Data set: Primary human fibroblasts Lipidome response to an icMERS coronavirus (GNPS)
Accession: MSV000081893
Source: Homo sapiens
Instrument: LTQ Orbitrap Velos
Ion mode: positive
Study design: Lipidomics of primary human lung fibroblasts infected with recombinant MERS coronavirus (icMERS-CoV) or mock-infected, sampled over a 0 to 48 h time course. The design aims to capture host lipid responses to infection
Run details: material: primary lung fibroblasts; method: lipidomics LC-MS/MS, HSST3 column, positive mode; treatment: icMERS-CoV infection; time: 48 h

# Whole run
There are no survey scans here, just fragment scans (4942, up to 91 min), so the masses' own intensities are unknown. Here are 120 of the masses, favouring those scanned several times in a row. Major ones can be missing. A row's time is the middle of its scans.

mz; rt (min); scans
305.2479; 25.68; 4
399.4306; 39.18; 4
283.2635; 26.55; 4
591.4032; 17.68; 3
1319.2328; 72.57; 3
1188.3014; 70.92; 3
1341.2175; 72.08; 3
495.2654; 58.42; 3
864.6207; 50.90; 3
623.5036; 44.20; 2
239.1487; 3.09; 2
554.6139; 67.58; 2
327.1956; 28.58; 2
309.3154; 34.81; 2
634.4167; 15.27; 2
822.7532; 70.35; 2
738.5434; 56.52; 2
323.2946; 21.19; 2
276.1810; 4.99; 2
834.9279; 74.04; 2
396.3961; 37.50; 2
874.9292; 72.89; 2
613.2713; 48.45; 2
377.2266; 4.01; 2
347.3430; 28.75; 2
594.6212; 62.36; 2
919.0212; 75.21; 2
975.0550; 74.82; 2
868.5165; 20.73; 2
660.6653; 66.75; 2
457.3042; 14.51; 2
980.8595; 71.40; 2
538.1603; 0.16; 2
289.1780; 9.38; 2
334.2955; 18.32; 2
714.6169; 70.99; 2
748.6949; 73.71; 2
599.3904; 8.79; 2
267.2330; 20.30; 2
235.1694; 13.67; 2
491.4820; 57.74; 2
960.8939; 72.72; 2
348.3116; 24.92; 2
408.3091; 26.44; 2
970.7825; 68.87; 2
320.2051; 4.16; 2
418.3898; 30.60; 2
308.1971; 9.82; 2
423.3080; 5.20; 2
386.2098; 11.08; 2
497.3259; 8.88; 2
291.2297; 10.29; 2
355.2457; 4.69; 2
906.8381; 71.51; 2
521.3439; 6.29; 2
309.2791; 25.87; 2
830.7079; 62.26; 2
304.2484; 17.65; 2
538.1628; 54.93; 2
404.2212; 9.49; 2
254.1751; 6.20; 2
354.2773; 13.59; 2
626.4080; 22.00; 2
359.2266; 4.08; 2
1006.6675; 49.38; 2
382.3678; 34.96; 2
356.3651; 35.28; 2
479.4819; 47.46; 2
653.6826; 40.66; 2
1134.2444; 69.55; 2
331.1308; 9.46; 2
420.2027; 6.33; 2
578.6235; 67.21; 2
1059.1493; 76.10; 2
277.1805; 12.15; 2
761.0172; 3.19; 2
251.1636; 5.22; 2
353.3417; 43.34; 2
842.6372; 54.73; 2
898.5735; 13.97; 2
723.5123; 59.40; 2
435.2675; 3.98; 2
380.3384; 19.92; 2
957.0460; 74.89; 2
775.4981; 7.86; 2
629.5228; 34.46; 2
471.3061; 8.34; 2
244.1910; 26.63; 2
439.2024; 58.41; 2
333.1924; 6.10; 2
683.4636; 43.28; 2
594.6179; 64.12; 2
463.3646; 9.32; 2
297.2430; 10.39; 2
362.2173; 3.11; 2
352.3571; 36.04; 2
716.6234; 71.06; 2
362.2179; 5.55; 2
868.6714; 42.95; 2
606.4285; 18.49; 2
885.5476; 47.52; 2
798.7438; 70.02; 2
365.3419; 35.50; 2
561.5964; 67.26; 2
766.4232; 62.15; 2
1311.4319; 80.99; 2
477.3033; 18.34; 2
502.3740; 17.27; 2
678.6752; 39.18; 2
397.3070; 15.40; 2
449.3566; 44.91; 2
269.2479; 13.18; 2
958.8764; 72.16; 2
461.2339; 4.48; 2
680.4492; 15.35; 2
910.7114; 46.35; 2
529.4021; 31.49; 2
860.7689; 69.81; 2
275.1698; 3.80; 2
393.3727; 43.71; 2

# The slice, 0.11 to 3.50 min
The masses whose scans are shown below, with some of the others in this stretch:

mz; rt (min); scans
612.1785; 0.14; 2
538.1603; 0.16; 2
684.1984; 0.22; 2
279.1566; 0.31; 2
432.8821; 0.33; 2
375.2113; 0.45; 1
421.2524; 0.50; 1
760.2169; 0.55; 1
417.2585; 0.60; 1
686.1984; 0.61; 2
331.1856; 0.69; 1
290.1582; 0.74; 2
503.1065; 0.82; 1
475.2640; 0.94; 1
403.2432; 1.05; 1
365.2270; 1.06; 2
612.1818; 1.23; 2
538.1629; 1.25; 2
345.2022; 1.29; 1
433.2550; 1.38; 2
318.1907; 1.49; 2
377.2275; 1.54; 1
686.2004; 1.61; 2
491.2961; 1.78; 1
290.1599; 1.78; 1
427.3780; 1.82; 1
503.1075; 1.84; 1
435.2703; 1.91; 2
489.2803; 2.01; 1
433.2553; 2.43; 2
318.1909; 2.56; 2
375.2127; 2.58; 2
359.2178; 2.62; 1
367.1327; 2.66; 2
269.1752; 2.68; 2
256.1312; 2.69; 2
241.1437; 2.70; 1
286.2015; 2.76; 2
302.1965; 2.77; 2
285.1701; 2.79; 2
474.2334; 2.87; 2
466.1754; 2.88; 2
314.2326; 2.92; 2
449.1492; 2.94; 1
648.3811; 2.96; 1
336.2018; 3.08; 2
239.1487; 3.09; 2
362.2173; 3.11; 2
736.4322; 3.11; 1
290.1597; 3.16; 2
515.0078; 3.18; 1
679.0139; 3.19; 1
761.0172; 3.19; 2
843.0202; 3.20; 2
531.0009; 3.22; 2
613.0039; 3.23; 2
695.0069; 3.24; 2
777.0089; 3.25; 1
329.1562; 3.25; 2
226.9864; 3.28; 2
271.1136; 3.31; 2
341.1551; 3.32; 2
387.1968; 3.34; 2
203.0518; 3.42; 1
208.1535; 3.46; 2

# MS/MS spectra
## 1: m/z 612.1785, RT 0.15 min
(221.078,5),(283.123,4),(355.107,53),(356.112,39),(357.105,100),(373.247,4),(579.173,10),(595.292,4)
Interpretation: Likely siloxane background ion. This scan alone may not settle the call. Estimated probability 0.75.

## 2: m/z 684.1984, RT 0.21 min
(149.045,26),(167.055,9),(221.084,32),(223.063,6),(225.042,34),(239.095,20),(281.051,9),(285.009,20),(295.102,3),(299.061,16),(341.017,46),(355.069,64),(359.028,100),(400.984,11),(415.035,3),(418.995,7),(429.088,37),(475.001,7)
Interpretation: Likely siloxane background ion. Estimated probability 0.95.

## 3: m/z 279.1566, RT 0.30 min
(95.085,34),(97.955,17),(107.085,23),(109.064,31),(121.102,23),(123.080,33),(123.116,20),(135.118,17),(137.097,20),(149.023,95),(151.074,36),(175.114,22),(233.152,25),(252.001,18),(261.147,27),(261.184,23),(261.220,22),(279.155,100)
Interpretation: Mass differences fit H2O to 261.147, CH2O2 to 233.152. Small ions: 123.116 C9H15+, 121.102 C9H13+, 107.085 C8H11+, 95.085 C7H11+. Tentative formulas, best first: C10H24N4O3P+, score 0.26; C14H24NaO4+, score 0.14.

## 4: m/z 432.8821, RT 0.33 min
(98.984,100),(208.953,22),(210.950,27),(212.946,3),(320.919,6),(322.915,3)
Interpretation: Likely inorganic or metal-containing ion. Estimated probability 0.80.

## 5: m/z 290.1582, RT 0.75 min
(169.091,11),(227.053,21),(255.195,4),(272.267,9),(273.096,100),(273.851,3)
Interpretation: The ion is C13H24NO6+. This scan alone may not settle the call. Much of the strong signal is not assigned to this ion.

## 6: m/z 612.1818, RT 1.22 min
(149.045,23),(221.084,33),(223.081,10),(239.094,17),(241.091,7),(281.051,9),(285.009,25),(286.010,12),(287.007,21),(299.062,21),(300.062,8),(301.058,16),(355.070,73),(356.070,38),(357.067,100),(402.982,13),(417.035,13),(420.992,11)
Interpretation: Likely siloxane background ion. This scan alone may not settle the call. Estimated probability 0.90.

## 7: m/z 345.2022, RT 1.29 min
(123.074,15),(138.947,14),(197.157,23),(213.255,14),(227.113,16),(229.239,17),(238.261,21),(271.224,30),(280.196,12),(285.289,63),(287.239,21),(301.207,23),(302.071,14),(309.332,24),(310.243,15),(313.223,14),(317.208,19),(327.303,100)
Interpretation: Mass differences fit CO to 317.208.

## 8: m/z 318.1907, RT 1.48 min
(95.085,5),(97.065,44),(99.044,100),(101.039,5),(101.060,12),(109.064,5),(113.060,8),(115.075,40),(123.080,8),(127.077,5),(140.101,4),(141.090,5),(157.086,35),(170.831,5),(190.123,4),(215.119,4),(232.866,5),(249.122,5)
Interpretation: C15H28NO6+; most likely C15H24O6 as [M+NH4]+. No structure assigned. Estimated probability 0.86.
Peak assignments: 190.123 C12H16NO+ | 157.086 C8H13O3+ | 141.090 C8H13O2+ | 123.080 C8H11O+ | 115.075 C6H11O2+ | 113.060 C6H9O2+ | 109.064 C7H9O+ | 101.060 C5H9O2+ | 101.039 C8H5+ | 99.044 C5H7O2+ | 97.065 C6H9O+ | 95.085 C7H11+

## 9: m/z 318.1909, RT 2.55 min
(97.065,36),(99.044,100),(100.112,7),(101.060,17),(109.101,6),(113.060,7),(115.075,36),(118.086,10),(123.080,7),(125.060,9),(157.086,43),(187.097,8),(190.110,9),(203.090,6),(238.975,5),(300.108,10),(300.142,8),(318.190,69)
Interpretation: C15H28NO6+; most likely C15H24O6 as [M+NH4]+. No structure assigned. Estimated probability 0.90.
Peak assignments: 318.190 C15H28NO6+ precursor | 203.090 C9H15O5+ | 187.097 C9H15O4+ | 157.086 C8H13O3+ | 125.060 C7H9O2+ | 123.080 C8H11O+ | 115.075 C6H11O2+ | 113.060 C6H9O2+ | 109.101 C8H13+ | 101.060 C5H9O2+ | 99.044 C5H7O2+ | 97.065 C6H9O+

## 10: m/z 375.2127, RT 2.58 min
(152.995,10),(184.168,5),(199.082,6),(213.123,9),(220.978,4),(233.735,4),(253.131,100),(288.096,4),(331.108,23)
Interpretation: Tentative formulas, best first: C17H31N2O7+, score 0.09.

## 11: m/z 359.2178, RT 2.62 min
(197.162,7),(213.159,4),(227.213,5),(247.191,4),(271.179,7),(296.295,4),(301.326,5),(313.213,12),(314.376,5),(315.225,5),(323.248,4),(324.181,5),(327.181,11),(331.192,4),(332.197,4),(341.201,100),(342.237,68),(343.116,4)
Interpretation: The ion is C17H31N2O6+. Another ion of the same compound would help confirm this. Much of the strong signal is not assigned to this ion.

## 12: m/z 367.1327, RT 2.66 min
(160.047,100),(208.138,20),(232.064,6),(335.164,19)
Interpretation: Best ion formula, uncertain: C17H23N2O5S+. Estimated probability 0.63.
Ranked candidates for C17H22N2O5S [M+H]+: CCOC(=O)C1CSC(CC(=O)Nc2ccc(OCC)cc2)C(=O)N1: 0.46 | not listed: 0.54
Peak assignments: 232.064 C9H14NO4S+

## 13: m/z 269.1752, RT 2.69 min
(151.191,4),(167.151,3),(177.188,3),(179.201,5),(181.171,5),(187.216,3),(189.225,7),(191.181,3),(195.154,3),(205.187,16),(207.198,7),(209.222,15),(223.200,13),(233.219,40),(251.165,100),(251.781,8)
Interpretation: Best ion formula, uncertain: C15H25O4+. Estimated probability 0.80.
Peak assignments: 251.165 C15H23O3+ (loss of H2O)

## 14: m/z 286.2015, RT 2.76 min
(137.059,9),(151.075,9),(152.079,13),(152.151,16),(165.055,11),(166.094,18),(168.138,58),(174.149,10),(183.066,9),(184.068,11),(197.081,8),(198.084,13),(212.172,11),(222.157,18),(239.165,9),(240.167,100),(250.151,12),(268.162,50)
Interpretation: Best ion formula, uncertain: C15H28NO4+. This scan alone may not settle the call. Much of the strong signal is not assigned to this ion.

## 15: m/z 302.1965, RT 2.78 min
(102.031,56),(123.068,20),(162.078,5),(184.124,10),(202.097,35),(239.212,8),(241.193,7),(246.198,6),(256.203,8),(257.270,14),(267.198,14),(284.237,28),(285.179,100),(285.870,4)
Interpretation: The ion is C15H28NO5+. This scan alone may not settle the call.

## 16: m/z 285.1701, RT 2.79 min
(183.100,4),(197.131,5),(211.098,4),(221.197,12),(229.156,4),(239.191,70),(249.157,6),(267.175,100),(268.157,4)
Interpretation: The ion is C15H25O5+. This scan alone may not settle the call. Much of the strong signal is not assigned to this ion.

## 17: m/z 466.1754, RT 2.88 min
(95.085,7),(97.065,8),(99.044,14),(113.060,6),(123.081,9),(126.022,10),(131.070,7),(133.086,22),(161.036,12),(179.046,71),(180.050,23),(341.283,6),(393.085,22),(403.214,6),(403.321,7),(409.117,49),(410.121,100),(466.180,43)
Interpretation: Small ions: 113.060 C6H9O2+, 95.085 C7H11+.

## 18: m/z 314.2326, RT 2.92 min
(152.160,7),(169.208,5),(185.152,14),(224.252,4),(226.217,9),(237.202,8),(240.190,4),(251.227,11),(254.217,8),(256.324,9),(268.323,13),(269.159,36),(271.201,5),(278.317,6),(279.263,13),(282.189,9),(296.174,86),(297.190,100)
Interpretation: Best ion formula, uncertain: C17H32NO4+. Much of the strong signal is not assigned to this ion.

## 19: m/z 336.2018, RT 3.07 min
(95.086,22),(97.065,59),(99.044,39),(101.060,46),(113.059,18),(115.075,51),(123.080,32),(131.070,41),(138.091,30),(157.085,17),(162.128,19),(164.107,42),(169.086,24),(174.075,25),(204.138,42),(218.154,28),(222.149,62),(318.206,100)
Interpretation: Best ion formula, uncertain: C15H30NO7+. Another ion of the same compound would help confirm this. Estimated probability 0.81.
Peak assignments: 222.149 C13H20NO2+ | 218.154 C14H20NO+ | 204.138 C13H18NO+ | 174.075 C7H12NO4+ | 169.086 C9H13O3+ | 164.107 C10H14NO+ | 162.128 C11H16N+ | 138.091 C8H12NO+ | 131.070 C6H11O3+ | 123.080 C8H11O+ | 115.075 C6H11O2+ | 113.059 C6H9O2+ | 101.060 C5H9O2+ | 99.044 C5H7O2+ | 97.065 C6H9O+ | 95.086 C7H11+

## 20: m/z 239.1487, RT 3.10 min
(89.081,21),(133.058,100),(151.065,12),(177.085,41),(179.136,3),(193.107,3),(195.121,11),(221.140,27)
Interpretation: The ion is C10H23O6+. This scan alone may not settle the call. Much of the strong signal is not assigned to this ion.

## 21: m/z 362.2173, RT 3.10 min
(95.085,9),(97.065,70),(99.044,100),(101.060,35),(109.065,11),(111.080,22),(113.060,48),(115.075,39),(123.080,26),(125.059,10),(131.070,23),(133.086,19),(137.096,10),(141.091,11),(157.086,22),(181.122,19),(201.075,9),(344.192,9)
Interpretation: C17H32NO7+; most likely C17H28O7 as [M+NH4]+. No structure assigned. Estimated probability 0.77.
Peak assignments: 201.075 C9H13O5+ | 181.122 C11H17O2+ | 157.086 C8H13O3+ | 141.091 C8H13O2+ | 137.096 C9H13O+ | 133.086 C6H13O3+ | 131.070 C6H11O3+ | 125.059 C7H9O2+ | 123.080 C8H11O+ | 115.075 C6H11O2+ | 113.060 C6H9O2+ | 111.080 C7H11O+ | 109.065 C7H9O+ | 101.060 C5H9O2+ | 99.044 C5H7O2+ | 97.065 C6H9O+ | 95.085 C7H11+

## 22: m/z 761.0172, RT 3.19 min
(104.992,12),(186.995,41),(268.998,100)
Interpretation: Reads as salt cluster ion (C18H27O18Na10+). Estimated probability 0.85.

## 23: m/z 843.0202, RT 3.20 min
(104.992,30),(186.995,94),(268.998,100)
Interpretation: Reads as salt cluster ion (C20H30O20Na11+). Estimated probability 0.66.

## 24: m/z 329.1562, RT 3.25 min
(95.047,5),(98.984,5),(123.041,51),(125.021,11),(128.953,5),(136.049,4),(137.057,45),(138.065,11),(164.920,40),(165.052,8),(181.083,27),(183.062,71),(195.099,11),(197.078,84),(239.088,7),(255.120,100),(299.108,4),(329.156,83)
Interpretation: C14H26NaO7+; most likely C14H26O7 as [M+Na]+. No structure assigned. Estimated probability 0.80.
Peak assignments: 329.156 C14H26NaO7+ precursor | 255.120 C11H20NaO5+ (loss of C3H6O2) | 239.088 C10H16NaO5+ (loss of C4H10O2) | 197.078 C8H14NaO4+ | 195.099 C9H16NaO3+ | 183.062 C7H12NaO4+ | 181.083 C8H14NaO3+ | 165.052 C7H10NaO3+ | 137.057 C6H10NaO2+ | 125.021 C4H6NaO3+ | 123.041 C5H8NaO2+ | 95.047 C4H8NaO+

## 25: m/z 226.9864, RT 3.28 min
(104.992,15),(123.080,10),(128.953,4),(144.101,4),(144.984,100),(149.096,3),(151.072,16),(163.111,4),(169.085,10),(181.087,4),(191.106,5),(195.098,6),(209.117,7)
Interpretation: Reads as salt cluster ion (C4H7O5Na4+). Estimated probability 0.97.

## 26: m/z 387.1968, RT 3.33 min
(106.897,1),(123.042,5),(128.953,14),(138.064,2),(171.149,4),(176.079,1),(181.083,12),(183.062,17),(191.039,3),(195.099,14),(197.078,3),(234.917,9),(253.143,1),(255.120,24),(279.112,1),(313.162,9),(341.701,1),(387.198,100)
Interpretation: C17H32NaO8+; most likely C17H32O8 as [M+Na]+. No structure assigned. This scan alone may not settle the call. Estimated probability 0.71.
Peak assignments: 387.198 C17H32NaO8+ precursor | 313.162 C14H26NaO6+ (loss of C3H6O2) | 255.120 C11H20NaO5+ | 253.143 C14H21O4+ | 197.078 C8H14NaO4+ | 195.099 C9H16NaO3+ | 183.062 C7H12NaO4+ | 181.083 C8H14NaO3+ | 123.042 C5H8NaO2+

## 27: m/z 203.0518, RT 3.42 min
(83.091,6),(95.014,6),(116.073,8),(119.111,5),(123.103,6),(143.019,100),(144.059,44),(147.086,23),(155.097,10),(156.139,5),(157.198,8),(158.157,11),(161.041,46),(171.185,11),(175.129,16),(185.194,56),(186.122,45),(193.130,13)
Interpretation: Mass differences fit C2H2O to 161.041.

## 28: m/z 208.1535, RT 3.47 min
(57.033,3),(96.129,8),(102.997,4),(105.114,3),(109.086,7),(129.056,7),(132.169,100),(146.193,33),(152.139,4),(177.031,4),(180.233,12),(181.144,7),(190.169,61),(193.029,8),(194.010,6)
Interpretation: The ion is C9H22NO4+. This scan alone may not settle the call. Much of the strong signal is not assigned to this ion.

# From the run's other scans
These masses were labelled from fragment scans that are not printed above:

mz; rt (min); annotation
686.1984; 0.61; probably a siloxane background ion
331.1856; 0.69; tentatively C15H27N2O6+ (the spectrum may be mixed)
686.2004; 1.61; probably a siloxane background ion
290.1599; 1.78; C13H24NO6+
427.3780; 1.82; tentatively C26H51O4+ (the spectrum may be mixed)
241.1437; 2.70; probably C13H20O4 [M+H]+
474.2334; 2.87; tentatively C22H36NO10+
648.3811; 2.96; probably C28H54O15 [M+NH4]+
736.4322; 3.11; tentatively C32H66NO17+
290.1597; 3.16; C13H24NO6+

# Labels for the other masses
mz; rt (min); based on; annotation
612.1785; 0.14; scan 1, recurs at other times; probably a siloxane background ion (perhaps background, or a peak's tail)
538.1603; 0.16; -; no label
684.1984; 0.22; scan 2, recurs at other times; probably a siloxane background ion (perhaps background, or a peak's tail)
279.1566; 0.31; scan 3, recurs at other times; no label (perhaps background, or a peak's tail)
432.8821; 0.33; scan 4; probably an inorganic or metal-containing ion
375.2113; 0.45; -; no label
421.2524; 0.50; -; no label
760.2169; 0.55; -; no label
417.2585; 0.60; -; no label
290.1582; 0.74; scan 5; probably C13H24NO6+ (the spectrum may be mixed)
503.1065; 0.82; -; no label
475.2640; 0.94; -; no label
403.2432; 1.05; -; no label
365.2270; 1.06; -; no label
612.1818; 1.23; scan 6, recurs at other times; probably a siloxane background ion (perhaps background, or a peak's tail)
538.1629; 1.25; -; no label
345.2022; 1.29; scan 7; no label
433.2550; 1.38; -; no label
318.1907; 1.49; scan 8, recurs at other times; probably C15H24O6 [M+NH4]+ (perhaps background, or a peak's tail)
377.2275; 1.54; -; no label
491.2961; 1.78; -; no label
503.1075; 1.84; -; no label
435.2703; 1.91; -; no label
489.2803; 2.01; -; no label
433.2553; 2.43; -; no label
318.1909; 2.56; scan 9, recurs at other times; probably C15H24O6 [M+NH4]+ (perhaps background, or a peak's tail)
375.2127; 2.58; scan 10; no label
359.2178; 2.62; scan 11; probably C17H31N2O6+ (the spectrum may be mixed)
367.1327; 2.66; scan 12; tentatively C17H23N2O5S+
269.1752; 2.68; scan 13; tentatively C15H25O4+
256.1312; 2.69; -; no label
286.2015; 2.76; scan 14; tentatively C15H28NO4+ (the spectrum may be mixed)
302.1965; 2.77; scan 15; probably C15H28NO5+
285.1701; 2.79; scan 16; probably C15H25O5+ (the spectrum may be mixed)
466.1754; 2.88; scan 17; no label
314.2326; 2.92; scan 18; tentatively C17H32NO4+ (the spectrum may be mixed)
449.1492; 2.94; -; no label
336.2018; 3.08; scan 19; tentatively C15H30NO7+
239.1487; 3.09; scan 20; probably C10H23O6+ (the spectrum may be mixed)
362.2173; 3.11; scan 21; probably C17H28O7 [M+NH4]+
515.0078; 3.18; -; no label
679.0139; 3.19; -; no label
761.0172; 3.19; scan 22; probably a salt cluster ion
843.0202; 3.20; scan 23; probably a salt cluster ion
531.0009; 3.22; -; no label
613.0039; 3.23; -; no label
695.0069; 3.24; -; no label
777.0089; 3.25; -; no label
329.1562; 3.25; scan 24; probably C14H26O7 [M+Na]+
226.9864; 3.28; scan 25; probably a salt cluster ion
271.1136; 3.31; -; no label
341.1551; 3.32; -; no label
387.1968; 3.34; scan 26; probably C17H32O8 [M+Na]+
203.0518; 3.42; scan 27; no label
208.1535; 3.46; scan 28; probably C9H22NO4+ (the spectrum may be mixed)